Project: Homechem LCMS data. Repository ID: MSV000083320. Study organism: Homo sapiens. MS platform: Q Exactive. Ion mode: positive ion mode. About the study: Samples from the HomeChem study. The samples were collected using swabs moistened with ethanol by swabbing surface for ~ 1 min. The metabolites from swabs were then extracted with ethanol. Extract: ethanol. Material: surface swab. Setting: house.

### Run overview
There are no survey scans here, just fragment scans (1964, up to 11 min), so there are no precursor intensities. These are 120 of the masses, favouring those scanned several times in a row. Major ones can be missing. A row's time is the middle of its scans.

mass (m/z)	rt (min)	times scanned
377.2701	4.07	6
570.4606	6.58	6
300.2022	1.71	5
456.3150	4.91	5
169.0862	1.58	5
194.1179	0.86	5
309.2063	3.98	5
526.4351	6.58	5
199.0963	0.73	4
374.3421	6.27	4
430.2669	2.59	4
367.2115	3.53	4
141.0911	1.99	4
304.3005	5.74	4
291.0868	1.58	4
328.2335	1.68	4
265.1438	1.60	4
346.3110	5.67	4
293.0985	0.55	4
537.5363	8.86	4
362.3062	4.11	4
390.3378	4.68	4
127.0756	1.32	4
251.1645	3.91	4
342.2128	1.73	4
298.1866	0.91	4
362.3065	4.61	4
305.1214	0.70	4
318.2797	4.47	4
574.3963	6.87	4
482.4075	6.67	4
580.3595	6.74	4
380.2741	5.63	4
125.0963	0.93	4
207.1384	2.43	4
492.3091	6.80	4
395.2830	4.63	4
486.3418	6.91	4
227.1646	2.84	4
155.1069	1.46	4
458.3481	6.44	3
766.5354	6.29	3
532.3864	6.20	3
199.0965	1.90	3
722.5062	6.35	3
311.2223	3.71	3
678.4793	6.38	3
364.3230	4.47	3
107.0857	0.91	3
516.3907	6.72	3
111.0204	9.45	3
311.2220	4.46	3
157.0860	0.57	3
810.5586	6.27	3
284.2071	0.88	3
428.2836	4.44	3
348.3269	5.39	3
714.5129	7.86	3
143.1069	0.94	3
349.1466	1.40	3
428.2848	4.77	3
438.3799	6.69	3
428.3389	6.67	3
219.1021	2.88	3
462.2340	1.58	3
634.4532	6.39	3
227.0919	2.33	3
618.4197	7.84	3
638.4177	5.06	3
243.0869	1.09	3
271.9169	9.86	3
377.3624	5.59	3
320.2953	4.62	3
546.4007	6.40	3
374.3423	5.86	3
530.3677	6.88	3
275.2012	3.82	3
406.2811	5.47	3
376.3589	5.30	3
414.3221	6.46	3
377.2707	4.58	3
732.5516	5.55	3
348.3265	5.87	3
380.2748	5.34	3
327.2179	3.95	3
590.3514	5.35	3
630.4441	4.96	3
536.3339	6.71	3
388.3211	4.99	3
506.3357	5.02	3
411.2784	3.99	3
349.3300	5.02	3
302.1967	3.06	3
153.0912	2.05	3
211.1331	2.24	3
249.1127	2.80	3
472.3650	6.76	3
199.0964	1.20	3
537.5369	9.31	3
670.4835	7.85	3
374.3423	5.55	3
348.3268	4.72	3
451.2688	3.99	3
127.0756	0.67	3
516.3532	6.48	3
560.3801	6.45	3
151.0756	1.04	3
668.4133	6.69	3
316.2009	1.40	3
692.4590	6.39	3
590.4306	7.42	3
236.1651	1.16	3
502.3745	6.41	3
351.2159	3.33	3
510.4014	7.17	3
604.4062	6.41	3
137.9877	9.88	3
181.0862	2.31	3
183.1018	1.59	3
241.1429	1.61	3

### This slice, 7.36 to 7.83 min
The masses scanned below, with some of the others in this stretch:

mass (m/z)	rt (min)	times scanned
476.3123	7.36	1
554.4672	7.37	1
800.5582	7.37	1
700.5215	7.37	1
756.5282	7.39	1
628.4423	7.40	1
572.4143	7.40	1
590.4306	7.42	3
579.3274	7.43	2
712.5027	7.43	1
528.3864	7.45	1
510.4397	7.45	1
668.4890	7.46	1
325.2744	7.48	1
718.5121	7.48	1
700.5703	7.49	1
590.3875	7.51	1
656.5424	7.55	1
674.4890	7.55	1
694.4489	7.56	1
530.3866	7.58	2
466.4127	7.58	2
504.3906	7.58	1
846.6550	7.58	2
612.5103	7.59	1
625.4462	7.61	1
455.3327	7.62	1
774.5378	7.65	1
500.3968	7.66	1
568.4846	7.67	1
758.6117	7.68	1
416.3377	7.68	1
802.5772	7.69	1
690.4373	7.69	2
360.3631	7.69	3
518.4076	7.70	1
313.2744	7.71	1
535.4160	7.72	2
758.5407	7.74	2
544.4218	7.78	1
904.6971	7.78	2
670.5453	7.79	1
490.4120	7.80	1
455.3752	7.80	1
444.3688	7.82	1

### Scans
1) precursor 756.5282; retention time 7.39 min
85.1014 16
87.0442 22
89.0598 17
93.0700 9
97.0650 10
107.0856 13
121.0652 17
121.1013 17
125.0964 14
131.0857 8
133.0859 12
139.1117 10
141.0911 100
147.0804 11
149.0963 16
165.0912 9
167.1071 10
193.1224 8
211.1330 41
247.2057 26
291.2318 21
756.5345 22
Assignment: Tentative composition C41H74NO11+.
Structure candidates for C41H70O11 [M+NH4]+, most likely first:
  29-O-Methylabierixin, COC1CC(CC(O)CCC(C)C=C(C)C(=O)O)OC2(OC(C)(C3CCC(C)(C4OC(C5OC(CO)(OC)C(C)CC5C)CC4C)O3)CC2C)C1C 0.15
  COCC1CC(CC(O)CCC(C)C=C(C)C(=O)O)OC2(OC(C)(C3CCC(C)(C4OC(C5OC(O)(CO)C(C)CC5C)CC4C)O3)CC2C)C1C 0.06
  COC1CC(CCC2CCC(C)C(C(C)C(=O)O)O2)OC2(OC(C)(C3CCC(C)(C4OC(C5OC(O)(CO)C(C)CC5C)CC4C)O3)CC2C)C1C 0.05
  something else 0.74
Peaks:
  85.1014: C6H13+
  87.0442: C4H7O2+
  93.0700: C7H9+
  97.0650: C6H9O+
  107.0856: C8H11+
  121.0652: C8H9O+
  121.1013: C9H13+
  125.0964: C8H13O+
  131.0857: C10H11+
  139.1117: C9H15O+
  141.0911: C8H13O2+
  147.0804: C10H11O+
  149.0963: C10H13O+
  165.0912: C10H13O2+
  167.1071: C10H15O2+
  193.1224: C12H17O2+
  211.1330: C12H19O3+
  247.2057: C17H27O+
  291.2318: C19H31O2+
  756.5345: C41H74NO11+ (precursor)

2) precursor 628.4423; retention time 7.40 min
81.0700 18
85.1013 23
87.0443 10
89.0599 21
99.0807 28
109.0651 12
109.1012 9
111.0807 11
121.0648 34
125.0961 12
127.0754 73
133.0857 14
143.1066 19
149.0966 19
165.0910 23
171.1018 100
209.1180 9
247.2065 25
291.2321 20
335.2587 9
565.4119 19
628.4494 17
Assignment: Tentative composition C34H62NO9+.
Peaks:
  81.0700: C6H9+
  85.1013: C6H13+
  87.0443: C4H7O2+
  99.0807: C6H11O+
  109.0651: C7H9O+
  109.1012: C8H13+
  111.0807: C7H11O+
  121.0648: C8H9O+
  125.0961: C8H13O+
  127.0754: C7H11O2+
  143.1066: C8H15O2+
  149.0966: C10H13O+
  165.0910: C10H13O2+
  171.1018: C9H15O3+
  209.1180: C12H17O3+
  247.2065: C17H27O+
  291.2321: C19H31O2+
  335.2587: C21H35O3+
  565.4119: C33H57O7+ (CH5NO2 lost)
  628.4494: C34H62NO9+ (precursor)

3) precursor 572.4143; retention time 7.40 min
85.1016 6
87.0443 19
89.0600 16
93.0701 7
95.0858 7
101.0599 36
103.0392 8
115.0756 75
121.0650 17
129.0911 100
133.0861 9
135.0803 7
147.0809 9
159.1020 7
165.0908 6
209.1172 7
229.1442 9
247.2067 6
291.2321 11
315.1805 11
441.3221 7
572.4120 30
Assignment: Tentative composition C31H58NO8+. A better scan would help confirm this.
Peaks:
  85.1016: C6H13+
  87.0443: C4H7O2+
  93.0701: C7H9+
  95.0858: C7H11+
  101.0599: C5H9O2+
  103.0392: C4H7O3+
  115.0756: C6H11O2+
  121.0650: C8H9O+
  129.0911: C7H13O2+
  135.0803: C9H11O+
  147.0809: C10H11O+
  159.1020: C8H15O3+
  165.0908: C10H13O2+
  209.1172: C12H17O3+
  229.1442: C12H21O4+
  247.2067: C17H27O+
  291.2321: C19H31O2+
  315.1805: C16H27O6+
  441.3221: C25H45O6+
  572.4120: C31H58NO8+ (precursor)

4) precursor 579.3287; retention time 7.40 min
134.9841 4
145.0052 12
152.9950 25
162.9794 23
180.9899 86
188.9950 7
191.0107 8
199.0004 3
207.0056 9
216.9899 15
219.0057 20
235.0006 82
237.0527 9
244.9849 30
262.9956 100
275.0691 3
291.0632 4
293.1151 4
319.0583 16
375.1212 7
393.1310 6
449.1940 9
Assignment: Ion C28H52O10P+, likely [M+H]+ of C28H51O10P; structure open.
Structure candidates for C28H51O10P [M+H]+, most likely first:
  CCCCOC(=O)CC(C(=O)OCCCC)P(=O)(OCCCC)C(CC(=O)OCCCC)C(=O)OCCCC (in silico) 0.18
  something else 0.82
Peaks:
  145.0052: C5H6O3P+
  152.9950: C3H6O5P+
  162.9794: C4H4O5P+
  180.9899: C4H6O6P+
  188.9950: C6H6O5P+
  191.0107: C6H8O5P+
  207.0056: C6H8O6P+
  216.9899: C7H6O6P+
  219.0057: C7H8O6P+
  235.0006: C7H8O7P+
  237.0527: C8H14O6P+
  244.9849: C8H6O7P+
  262.9956: C8H8O8P+
  393.1310: C16H26O9P+
  449.1940: C20H34O9P+

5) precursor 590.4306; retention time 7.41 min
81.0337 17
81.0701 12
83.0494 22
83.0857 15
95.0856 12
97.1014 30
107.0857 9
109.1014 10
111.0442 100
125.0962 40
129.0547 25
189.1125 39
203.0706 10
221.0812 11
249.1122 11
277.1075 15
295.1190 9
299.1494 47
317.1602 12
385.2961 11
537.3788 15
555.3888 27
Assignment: Ion C31H60NO9+, likely [M+NH4]+ of C31H56O9; structure open.
Peaks:
  81.0337: C5H5O+
  81.0701: C6H9+
  83.0494: C5H7O+
  83.0857: C6H11+
  95.0856: C7H11+
  97.1014: C7H13+
  107.0857: C8H11+
  109.1014: C8H13+
  111.0442: C6H7O2+
  125.0962: C8H13O+
  129.0547: C6H9O3+
  189.1125: C9H17O4+
  203.0706: C12H11O3+
  221.0812: C12H13O4+
  249.1122: C14H17O4+
  277.1075: C15H17O5+
  295.1190: C15H19O6+
  299.1494: C15H23O6+
  317.1602: C15H25O7+
  385.2961: C22H41O5+
  537.3788: C31H53O7+ (2 H2O + NH3 lost)
  555.3888: C31H55O8+ (H2O + NH3 lost)

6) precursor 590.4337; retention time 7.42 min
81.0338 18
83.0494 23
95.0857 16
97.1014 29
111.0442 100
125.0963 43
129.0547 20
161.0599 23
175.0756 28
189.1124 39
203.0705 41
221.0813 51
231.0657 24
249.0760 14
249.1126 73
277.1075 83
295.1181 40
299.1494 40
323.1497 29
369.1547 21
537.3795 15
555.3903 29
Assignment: By mass alone: 129.0547 C6H9O3+, 125.0963 C8H13O+, 111.0442 C6H7O2+, 97.1014 C7H13+, 95.0857 C7H11+, 83.0494 C5H7O+, 81.0338 C5H5O+.

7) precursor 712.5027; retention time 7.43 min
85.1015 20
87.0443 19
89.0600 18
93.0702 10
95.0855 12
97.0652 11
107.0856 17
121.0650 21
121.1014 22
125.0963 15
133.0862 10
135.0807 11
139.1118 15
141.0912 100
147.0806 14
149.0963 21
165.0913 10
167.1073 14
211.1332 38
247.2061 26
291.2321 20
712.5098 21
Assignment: By mass alone: 167.1073 C10H15O2+, 149.0963 C10H13O+, 141.0912 C8H13O2+, 139.1118 C9H15O+, 135.0807 C9H11O+, 133.0862 C6H13O3+, 125.0963 C8H13O+, 121.1014 C9H13+, 121.0650 C8H9O+, 107.0856 C8H11+, 97.0652 C6H9O+, 95.0855 C7H11+, 93.0702 C7H9+, 89.0600 C4H9O2+, 87.0443 C4H7O2+, 85.1015 C6H13+. Commonly read as 89.0600 (polyethylene glycol unit), though other structures fit. Tentative formulas, best first: C39H70NO10+, score 0.25.

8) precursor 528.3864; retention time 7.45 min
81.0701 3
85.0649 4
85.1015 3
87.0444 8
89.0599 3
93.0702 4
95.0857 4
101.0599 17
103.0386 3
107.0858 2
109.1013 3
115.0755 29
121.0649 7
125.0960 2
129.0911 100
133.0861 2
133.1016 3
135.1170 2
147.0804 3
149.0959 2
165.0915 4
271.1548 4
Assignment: By mass alone: 129.0911 C7H13O2+, 121.0649 C8H9O+, 115.0755 C6H11O2+, 101.0599 C5H9O2+, 87.0444 C4H7O2+.

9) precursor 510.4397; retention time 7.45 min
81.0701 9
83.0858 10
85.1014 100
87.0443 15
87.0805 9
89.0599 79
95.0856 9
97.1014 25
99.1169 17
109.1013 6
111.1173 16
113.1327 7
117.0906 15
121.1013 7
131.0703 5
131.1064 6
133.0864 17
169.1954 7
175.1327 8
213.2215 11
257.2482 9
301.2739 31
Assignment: Tentatively CCCCCCCCCCCCCCCOCCOCCOCCOCCOCCOCCO or a related isomer (C27H56O7, [M+NH4]+). Likely class: Organooxygen compounds.
Peaks:
  81.0701: C6H9+
  83.0858: C6H11+
  85.1014: C6H13+
  87.0443: C4H7O2+
  87.0805: C5H11O+
  95.0856: C7H11+
  97.1014: C7H13+
  99.1169: C7H15+
  109.1013: C8H13+
  111.1173: C8H15+
  113.1327: C8H17+
  117.0906: C6H13O2+
  121.1013: C9H13+
  131.0703: C6H11O3+
  131.1064: C7H15O2+
  169.1954: C12H25+
  175.1327: C9H19O3+
  213.2215: C14H29O+
  257.2482: C16H33O2+

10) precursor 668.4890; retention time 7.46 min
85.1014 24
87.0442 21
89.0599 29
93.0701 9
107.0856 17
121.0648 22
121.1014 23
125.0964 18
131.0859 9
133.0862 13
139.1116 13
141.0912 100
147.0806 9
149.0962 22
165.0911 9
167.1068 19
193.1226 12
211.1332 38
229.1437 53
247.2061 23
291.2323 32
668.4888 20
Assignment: By mass alone: 149.0962 C10H13O+, 141.0912 C8H13O2+, 133.0862 C6H13O3+, 131.0859 C10H11+, 125.0964 C8H13O+, 121.1014 C9H13+, 121.0648 C8H9O+, 107.0856 C8H11+, 93.0701 C7H9+, 89.0599 C4H9O2+, 87.0442 C4H7O2+, 85.1014 C6H13+. Commonly read as 89.0599 (polyethylene glycol unit), though other structures fit.

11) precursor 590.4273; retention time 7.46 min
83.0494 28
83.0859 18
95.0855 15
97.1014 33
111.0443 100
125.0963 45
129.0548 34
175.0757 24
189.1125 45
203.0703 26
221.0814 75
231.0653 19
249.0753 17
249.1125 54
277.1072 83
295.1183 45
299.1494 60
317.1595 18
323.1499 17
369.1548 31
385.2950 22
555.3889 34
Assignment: Ion C31H60NO9+, likely [M+NH4]+ of C31H56O9; structure open.
Peaks:
  83.0494: C5H7O+
  83.0859: C6H11+
  95.0855: C7H11+
  97.1014: C7H13+
  111.0443: C6H7O2+
  125.0963: C8H13O+
  129.0548: C6H9O3+
  175.0757: C11H11O2+
  189.1125: C9H17O4+
  203.0703: C12H11O3+
  221.0814: C12H13O4+
  231.0653: C13H11O4+
  249.0753: C13H13O5+
  249.1125: C14H17O4+
  277.1072: C15H17O5+
  295.1183: C15H19O6+
  299.1494: C15H23O6+
  317.1595: C15H25O7+
  323.1499: C17H23O6+
  385.2950: C22H41O5+
  555.3889: C31H55O8+ (H2O + NH3 lost)

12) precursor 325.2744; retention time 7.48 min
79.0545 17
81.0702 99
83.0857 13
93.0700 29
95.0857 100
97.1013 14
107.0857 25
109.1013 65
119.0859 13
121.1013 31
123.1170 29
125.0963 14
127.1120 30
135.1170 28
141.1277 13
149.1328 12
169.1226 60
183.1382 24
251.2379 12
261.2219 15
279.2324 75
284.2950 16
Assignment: Ion C20H37O3+, likely [M+H]+ of C20H36O3; structure open. Likely class: Fatty Acyls.
Peaks:
  79.0545: C6H7+
  81.0702: C6H9+
  83.0857: C6H11+
  93.0700: C7H9+
  95.0857: C7H11+
  97.1013: C7H13+
  107.0857: C8H11+
  109.1013: C8H13+
  119.0859: C9H11+
  121.1013: C9H13+
  123.1170: C9H15+
  125.0963: C8H13O+
  127.1120: C8H15O+
  135.1170: C10H15+
  141.1277: C9H17O+
  149.1328: C11H17+
  169.1226: C10H17O2+
  183.1382: C11H19O2+
  251.2379: C17H31O+ (C3H6O2 lost)
  261.2219: C18H29O+
  279.2324: C18H31O2+ (C2H6O lost)

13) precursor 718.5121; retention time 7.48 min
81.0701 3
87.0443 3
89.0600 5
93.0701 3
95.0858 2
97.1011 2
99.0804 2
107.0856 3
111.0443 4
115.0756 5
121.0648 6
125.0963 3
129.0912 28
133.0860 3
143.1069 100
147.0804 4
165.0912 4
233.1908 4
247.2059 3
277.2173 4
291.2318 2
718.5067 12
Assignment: Tentative formulas, best first: C38H72NO11+, score 0.64. Under C38H72NO11+: peaks explained: 277.2173 C18H29O2+, 147.0804 C10H11O+, 143.1069 C8H15O2+, 129.0912 C7H13O2+, 121.0648 C8H9O+, 115.0756 C6H11O2+.

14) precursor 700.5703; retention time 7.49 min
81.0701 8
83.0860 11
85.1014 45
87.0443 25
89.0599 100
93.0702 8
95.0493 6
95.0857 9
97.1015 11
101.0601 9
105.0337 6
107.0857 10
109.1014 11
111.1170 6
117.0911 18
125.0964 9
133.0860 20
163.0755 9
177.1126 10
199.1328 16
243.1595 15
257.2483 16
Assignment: By mass alone: 133.0860 C6H13O3+, 125.0964 C8H13O+, 117.0911 C6H13O2+, 111.1170 C8H15+, 109.1014 C8H13+, 107.0857 C8H11+, 101.0601 C5H9O2+, 97.1015 C7H13+, 95.0857 C7H11+, 95.0493 C6H7O+, 93.0702 C7H9+, 89.0599 C4H9O2+, 87.0443 C4H7O2+, 85.1014 C6H13+, 83.0860 C6H11+, 81.0701 C6H9+. Commonly read as 133.0860 (polyethylene glycol unit), 89.0599 (polyethylene glycol unit), though other structures fit. Tentative formulas, best first: C40H78NO8+, score 0.35.

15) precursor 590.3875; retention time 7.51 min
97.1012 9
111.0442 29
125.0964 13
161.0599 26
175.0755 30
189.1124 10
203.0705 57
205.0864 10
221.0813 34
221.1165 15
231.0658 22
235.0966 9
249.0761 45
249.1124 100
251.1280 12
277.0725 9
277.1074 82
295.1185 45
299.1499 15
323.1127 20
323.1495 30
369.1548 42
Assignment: By mass alone: 125.0964 C8H13O+, 111.0442 C6H7O2+, 97.1012 C7H13+.

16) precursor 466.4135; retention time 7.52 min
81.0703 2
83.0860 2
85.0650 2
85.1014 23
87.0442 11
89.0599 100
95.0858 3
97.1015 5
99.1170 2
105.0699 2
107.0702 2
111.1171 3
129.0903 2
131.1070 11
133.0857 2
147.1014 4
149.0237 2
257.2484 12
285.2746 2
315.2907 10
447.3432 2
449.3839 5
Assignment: Ion C25H56NO6+, likely [M+NH4]+ of C25H52O6; structure open. Likely class: Organooxygen compounds.
Structure candidates for C25H52O6 [M+NH4]+, most likely first:
  CCCCCCCCCCCCOCCOCCOCC(C)OCC(C)OCC(C)O (in silico) 0.11
  CCCCCCCCCCCCOCC(C)OCC(C)OCC(C)OCCOCCO 0.06
  something else 0.83
Peaks:
  85.1014: C6H13+
  87.0442: C4H7O2+
  97.1015: C7H13+
  131.1070: C7H15O2+
  449.3839: C25H53O6+ (NH3 lost)

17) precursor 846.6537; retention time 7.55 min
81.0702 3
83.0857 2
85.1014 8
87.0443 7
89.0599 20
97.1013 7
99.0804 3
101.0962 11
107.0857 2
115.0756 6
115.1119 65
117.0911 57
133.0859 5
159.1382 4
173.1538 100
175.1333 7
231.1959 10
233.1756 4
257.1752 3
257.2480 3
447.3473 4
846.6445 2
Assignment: Ion C43H92NO14+, likely [M+NH4]+ of C43H88O14; structure open.
Structure candidates for C43H88O14 [M+NH4]+, most likely first:
  CCCCOCC(C)OCC(C)OCC(C)OCC(C)OCC(C)OCC(C)OCC(C)OCC(C)OCC(C)OCC(C)OCC(C)OCC(C)OCC(C)O (in silico) 0.17
  CCCCOC(C)COC(C)COC(C)COC(C)COC(C)COC(C)COC(C)COC(C)COC(C)COC(C)COC(C)COC(C)COC(C)CO 0.09
  something else 0.74
Peaks:
  85.1014: C6H13+
  87.0443: C4H7O2+
  89.0599: C4H9O2+
  97.1013: C7H13+
  101.0962: C6H13O+
  115.0756: C6H11O2+
  115.1119: C7H15O+
  117.0911: C6H13O2+
  133.0859: C6H13O3+
  173.1538: C10H21O2+
  175.1333: C9H19O3+
  231.1959: C13H27O3+
  846.6445: C43H92NO14+ (precursor)

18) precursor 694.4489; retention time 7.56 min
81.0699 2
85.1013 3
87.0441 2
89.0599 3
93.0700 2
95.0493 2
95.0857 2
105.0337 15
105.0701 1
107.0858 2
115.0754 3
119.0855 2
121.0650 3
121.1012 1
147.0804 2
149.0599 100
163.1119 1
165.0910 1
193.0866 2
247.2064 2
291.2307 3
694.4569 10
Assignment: Tentative composition C36H65NNaO10+. Another ion of the same compound would help confirm this.
Peaks:
  105.0337: C7H5O+
  149.0599: C9H9O2+
  694.4569: C36H65NNaO10+ (precursor)

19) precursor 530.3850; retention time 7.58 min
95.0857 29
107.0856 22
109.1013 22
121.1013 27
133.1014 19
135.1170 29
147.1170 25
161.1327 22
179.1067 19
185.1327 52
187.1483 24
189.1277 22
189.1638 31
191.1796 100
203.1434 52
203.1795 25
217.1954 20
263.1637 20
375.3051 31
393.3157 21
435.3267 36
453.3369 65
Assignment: Ion C32H52NO5+, likely [M+NH4]+ of C32H48O5; structure open.
Peaks:
  95.0857: C7H11+
  107.0856: C8H11+
  109.1013: C8H13+
  121.1013: C9H13+
  133.1014: C10H13+
  135.1170: C10H15+
  147.1170: C11H15+
  161.1327: C12H17+
  179.1067: C11H15O2+
  185.1327: C14H17+
  187.1483: C14H19+
  189.1277: C13H17O+
  189.1638: C14H21+
  191.1796: C14H23+
  203.1434: C14H19O+
  203.1795: C15H23+
  217.1954: C16H25+
  263.1637: C16H23O3+
  393.3157: C28H41O+
  435.3267: C30H43O2+
  453.3369: C30H45O3+ (C2H7NO2 lost)

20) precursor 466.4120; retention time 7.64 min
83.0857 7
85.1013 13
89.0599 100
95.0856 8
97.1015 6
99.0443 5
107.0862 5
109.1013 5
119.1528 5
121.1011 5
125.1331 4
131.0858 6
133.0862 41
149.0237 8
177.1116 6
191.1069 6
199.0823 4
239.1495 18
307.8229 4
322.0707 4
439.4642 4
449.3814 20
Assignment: Tentatively CCCCCCCCCCCCCCCOCCOCCOCCOCCOCCO or a related isomer (C25H52O6, [M+NH4]+). Likely class: Organooxygen compounds.
Peaks:
  83.0857: C6H11+
  85.1013: C6H13+
  95.0856: C7H11+
  97.1015: C7H13+
  99.0443: C5H7O2+
  107.0862: C8H11+
  109.1013: C8H13+
  121.1011: C9H13+
  131.0858: C10H11+
  239.1495: C10H23O6+

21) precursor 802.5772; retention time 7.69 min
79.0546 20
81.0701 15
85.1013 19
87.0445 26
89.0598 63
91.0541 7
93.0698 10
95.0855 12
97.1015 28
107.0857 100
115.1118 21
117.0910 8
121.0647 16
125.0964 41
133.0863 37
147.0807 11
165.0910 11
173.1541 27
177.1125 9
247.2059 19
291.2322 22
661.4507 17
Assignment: By mass alone: 173.1541 C10H21O2+, 133.0863 C6H13O3+, 125.0964 C8H13O+, 117.0910 C6H13O2+, 115.1118 C7H15O+, 107.0857 C8H11+, 97.1015 C7H13+, 95.0855 C7H11+, 93.0698 C7H9+, 91.0541 C7H7+, 89.0598 C4H9O2+, 87.0445 C4H7O2+, 85.1013 C6H13+, 81.0701 C6H9+, 79.0546 C6H7+. Commonly read as 133.0863 (polyethylene glycol unit), 89.0598 (polyethylene glycol unit), though other structures fit.

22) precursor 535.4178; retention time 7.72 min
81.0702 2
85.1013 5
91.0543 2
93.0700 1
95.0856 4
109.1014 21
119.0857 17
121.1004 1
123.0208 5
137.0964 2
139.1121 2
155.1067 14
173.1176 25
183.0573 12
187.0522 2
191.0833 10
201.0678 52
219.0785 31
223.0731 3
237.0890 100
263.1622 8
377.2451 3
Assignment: By mass alone: 173.1176 C9H17O3+, 155.1067 C9H15O2+, 119.0857 C9H11+, 109.1014 C8H13+.

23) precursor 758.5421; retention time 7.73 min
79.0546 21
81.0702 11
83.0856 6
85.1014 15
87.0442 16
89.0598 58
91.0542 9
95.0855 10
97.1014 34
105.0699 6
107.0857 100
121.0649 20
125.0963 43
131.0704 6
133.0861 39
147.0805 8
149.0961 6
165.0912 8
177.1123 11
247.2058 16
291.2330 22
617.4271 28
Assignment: Tentative formulas, best first: C41H76NO11+, score 0.68. Under C41H76NO11+: assigned ions: 617.4271 C33H61O10+, 291.2330 C19H31O2+, 247.2058 C17H27O+, 165.0912 C10H13O2+, 149.0961 C10H13O+, 147.0805 C10H11O+, 131.0704 C6H11O3+, 125.0963 C8H13O+, 121.0649 C8H9O+, 107.0857 C8H11+, 105.0699 C8H9+, 97.1014 C7H13+, 95.0855 C7H11+, 91.0542 C7H7+, 87.0442 C4H7O2+, 85.1014 C6H13+, 83.0856 C6H11+, 81.0702 C6H9+, 79.0546 C6H7+.

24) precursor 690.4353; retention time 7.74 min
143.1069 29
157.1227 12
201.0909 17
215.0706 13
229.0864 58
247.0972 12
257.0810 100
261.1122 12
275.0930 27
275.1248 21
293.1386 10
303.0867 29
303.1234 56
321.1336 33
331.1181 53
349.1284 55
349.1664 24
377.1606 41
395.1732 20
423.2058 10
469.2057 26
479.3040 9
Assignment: Tentative formulas, best first: C35H65NO10P+, score 0.62. Under C35H65NO10P+: peaks explained: 377.1606 C20H25O7+, 349.1664 C19H25O6+, 349.1284 C18H21O7+, 331.1181 C18H19O6+, 321.1336 C17H21O6+, 303.1234 C17H19O5+, 303.0867 C16H15O6+, 293.1386 C16H21O5+, 275.1248 C9H24O7P+, 275.0930 C15H15O5+, 261.1122 C15H17O4+, 257.0810 C15H13O4+, 247.0972 C14H15O4+, 229.0864 C14H13O3+, 215.0706 C13H11O3+, 201.0909 C13H13O2+, 157.1227 C9H17O2+, 143.1069 C8H15O2+.

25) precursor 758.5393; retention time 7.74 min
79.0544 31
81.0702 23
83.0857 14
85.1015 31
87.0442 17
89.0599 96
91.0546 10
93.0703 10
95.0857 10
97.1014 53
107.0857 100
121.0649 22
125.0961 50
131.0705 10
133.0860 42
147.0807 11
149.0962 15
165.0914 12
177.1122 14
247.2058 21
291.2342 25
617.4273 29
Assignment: By mass alone: 149.0962 C10H13O+, 133.0860 C6H13O3+, 131.0705 C6H11O3+, 125.0961 C8H13O+, 121.0649 C8H9O+, 107.0857 C8H11+, 97.1014 C7H13+, 95.0857 C7H11+, 93.0703 C7H9+, 91.0546 C7H7+, 89.0599 C4H9O2+, 87.0442 C4H7O2+, 85.1015 C6H13+, 83.0857 C6H11+, 81.0702 C6H9+, 79.0544 C6H7+. Commonly read as 133.0860 (polyethylene glycol unit), 89.0599 (polyethylene glycol unit), though other structures fit. Tentative formulas, best first: C41H76NO11+, score 0.15.

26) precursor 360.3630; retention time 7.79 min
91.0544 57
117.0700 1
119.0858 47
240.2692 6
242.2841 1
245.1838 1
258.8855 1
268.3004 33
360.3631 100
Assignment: Tentatively (4-ethylphenyl)methyl-dimethyl-tetradecylazanium, CCCCCCCCCCCCCC[N+](C)(C)Cc1ccc(CC)cc1 or a related isomer (C25H46N, [M]+). Likely class: Benzene and substituted derivatives.
Structure candidates for C25H46N [M]+, most likely first:
  (4-ethylphenyl)methyl-dimethyl-tetradecylazanium, CCCCCCCCCCCCCC[N+](C)(C)Cc1ccc(CC)cc1 0.49
  Cetalkonium, CCCCCCCCCCCCCCCC[N+](C)(C)Cc1ccccc1 0.13
  something else 0.38
Peaks:
  91.0544: C7H7+
  119.0858: C9H11+
  240.2692: C16H34N+
  268.3004: C18H38N+ (C7H8 lost)
  360.3631: C25H46N+ (precursor)

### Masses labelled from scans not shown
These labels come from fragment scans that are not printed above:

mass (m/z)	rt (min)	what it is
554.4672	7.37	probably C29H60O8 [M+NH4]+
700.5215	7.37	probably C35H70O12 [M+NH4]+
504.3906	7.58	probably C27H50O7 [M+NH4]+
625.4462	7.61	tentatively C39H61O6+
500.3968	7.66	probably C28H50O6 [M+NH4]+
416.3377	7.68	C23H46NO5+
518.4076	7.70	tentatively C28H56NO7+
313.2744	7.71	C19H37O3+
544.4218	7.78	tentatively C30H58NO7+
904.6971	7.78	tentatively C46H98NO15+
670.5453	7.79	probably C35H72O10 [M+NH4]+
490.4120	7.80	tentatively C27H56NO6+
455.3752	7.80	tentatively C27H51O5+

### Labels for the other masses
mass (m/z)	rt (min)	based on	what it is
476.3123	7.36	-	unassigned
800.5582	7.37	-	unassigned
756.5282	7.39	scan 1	tentatively C41H74NO11+
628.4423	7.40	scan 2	tentatively C34H62NO9+
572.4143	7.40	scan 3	tentatively C31H58NO8+
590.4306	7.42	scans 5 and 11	probably C31H56O9 [M+NH4]+
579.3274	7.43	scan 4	probably C28H51O10P [M+H]+
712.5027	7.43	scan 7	unassigned
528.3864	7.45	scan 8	unassigned
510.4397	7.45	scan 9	tentatively CCCCCCCCCCCCCCCOCCOCCOCCOCCOCCOCCO or an isomer, C27H56O7 [M+NH4]+, usually a lab contaminant
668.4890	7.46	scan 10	unassigned
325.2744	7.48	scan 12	probably C20H36O3 [M+H]+
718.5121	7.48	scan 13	unassigned
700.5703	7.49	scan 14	unassigned
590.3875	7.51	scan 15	unassigned
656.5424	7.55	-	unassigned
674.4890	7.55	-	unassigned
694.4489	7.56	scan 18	tentatively C36H65NNaO10+
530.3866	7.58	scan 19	probably C32H48O5 [M+NH4]+
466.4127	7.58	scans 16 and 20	tentatively CCCCCCCCCCCCCCCOCCOCCOCCOCCOCCO or an isomer, C25H52O6 [M+NH4]+, usually a lab contaminant
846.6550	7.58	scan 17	probably C43H88O14 [M+NH4]+
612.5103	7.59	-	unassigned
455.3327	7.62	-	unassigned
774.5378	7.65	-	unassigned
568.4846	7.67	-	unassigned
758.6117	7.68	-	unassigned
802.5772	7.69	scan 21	unassigned
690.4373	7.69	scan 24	unassigned
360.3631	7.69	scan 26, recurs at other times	tentatively (4-ethylphenyl)methyl-dimethyl-tetradecylazanium or an isomer, C25H46N [M]+, usually a lab contaminant (perhaps background, or a peak's tail)
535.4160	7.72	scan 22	unassigned
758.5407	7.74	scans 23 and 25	unassigned
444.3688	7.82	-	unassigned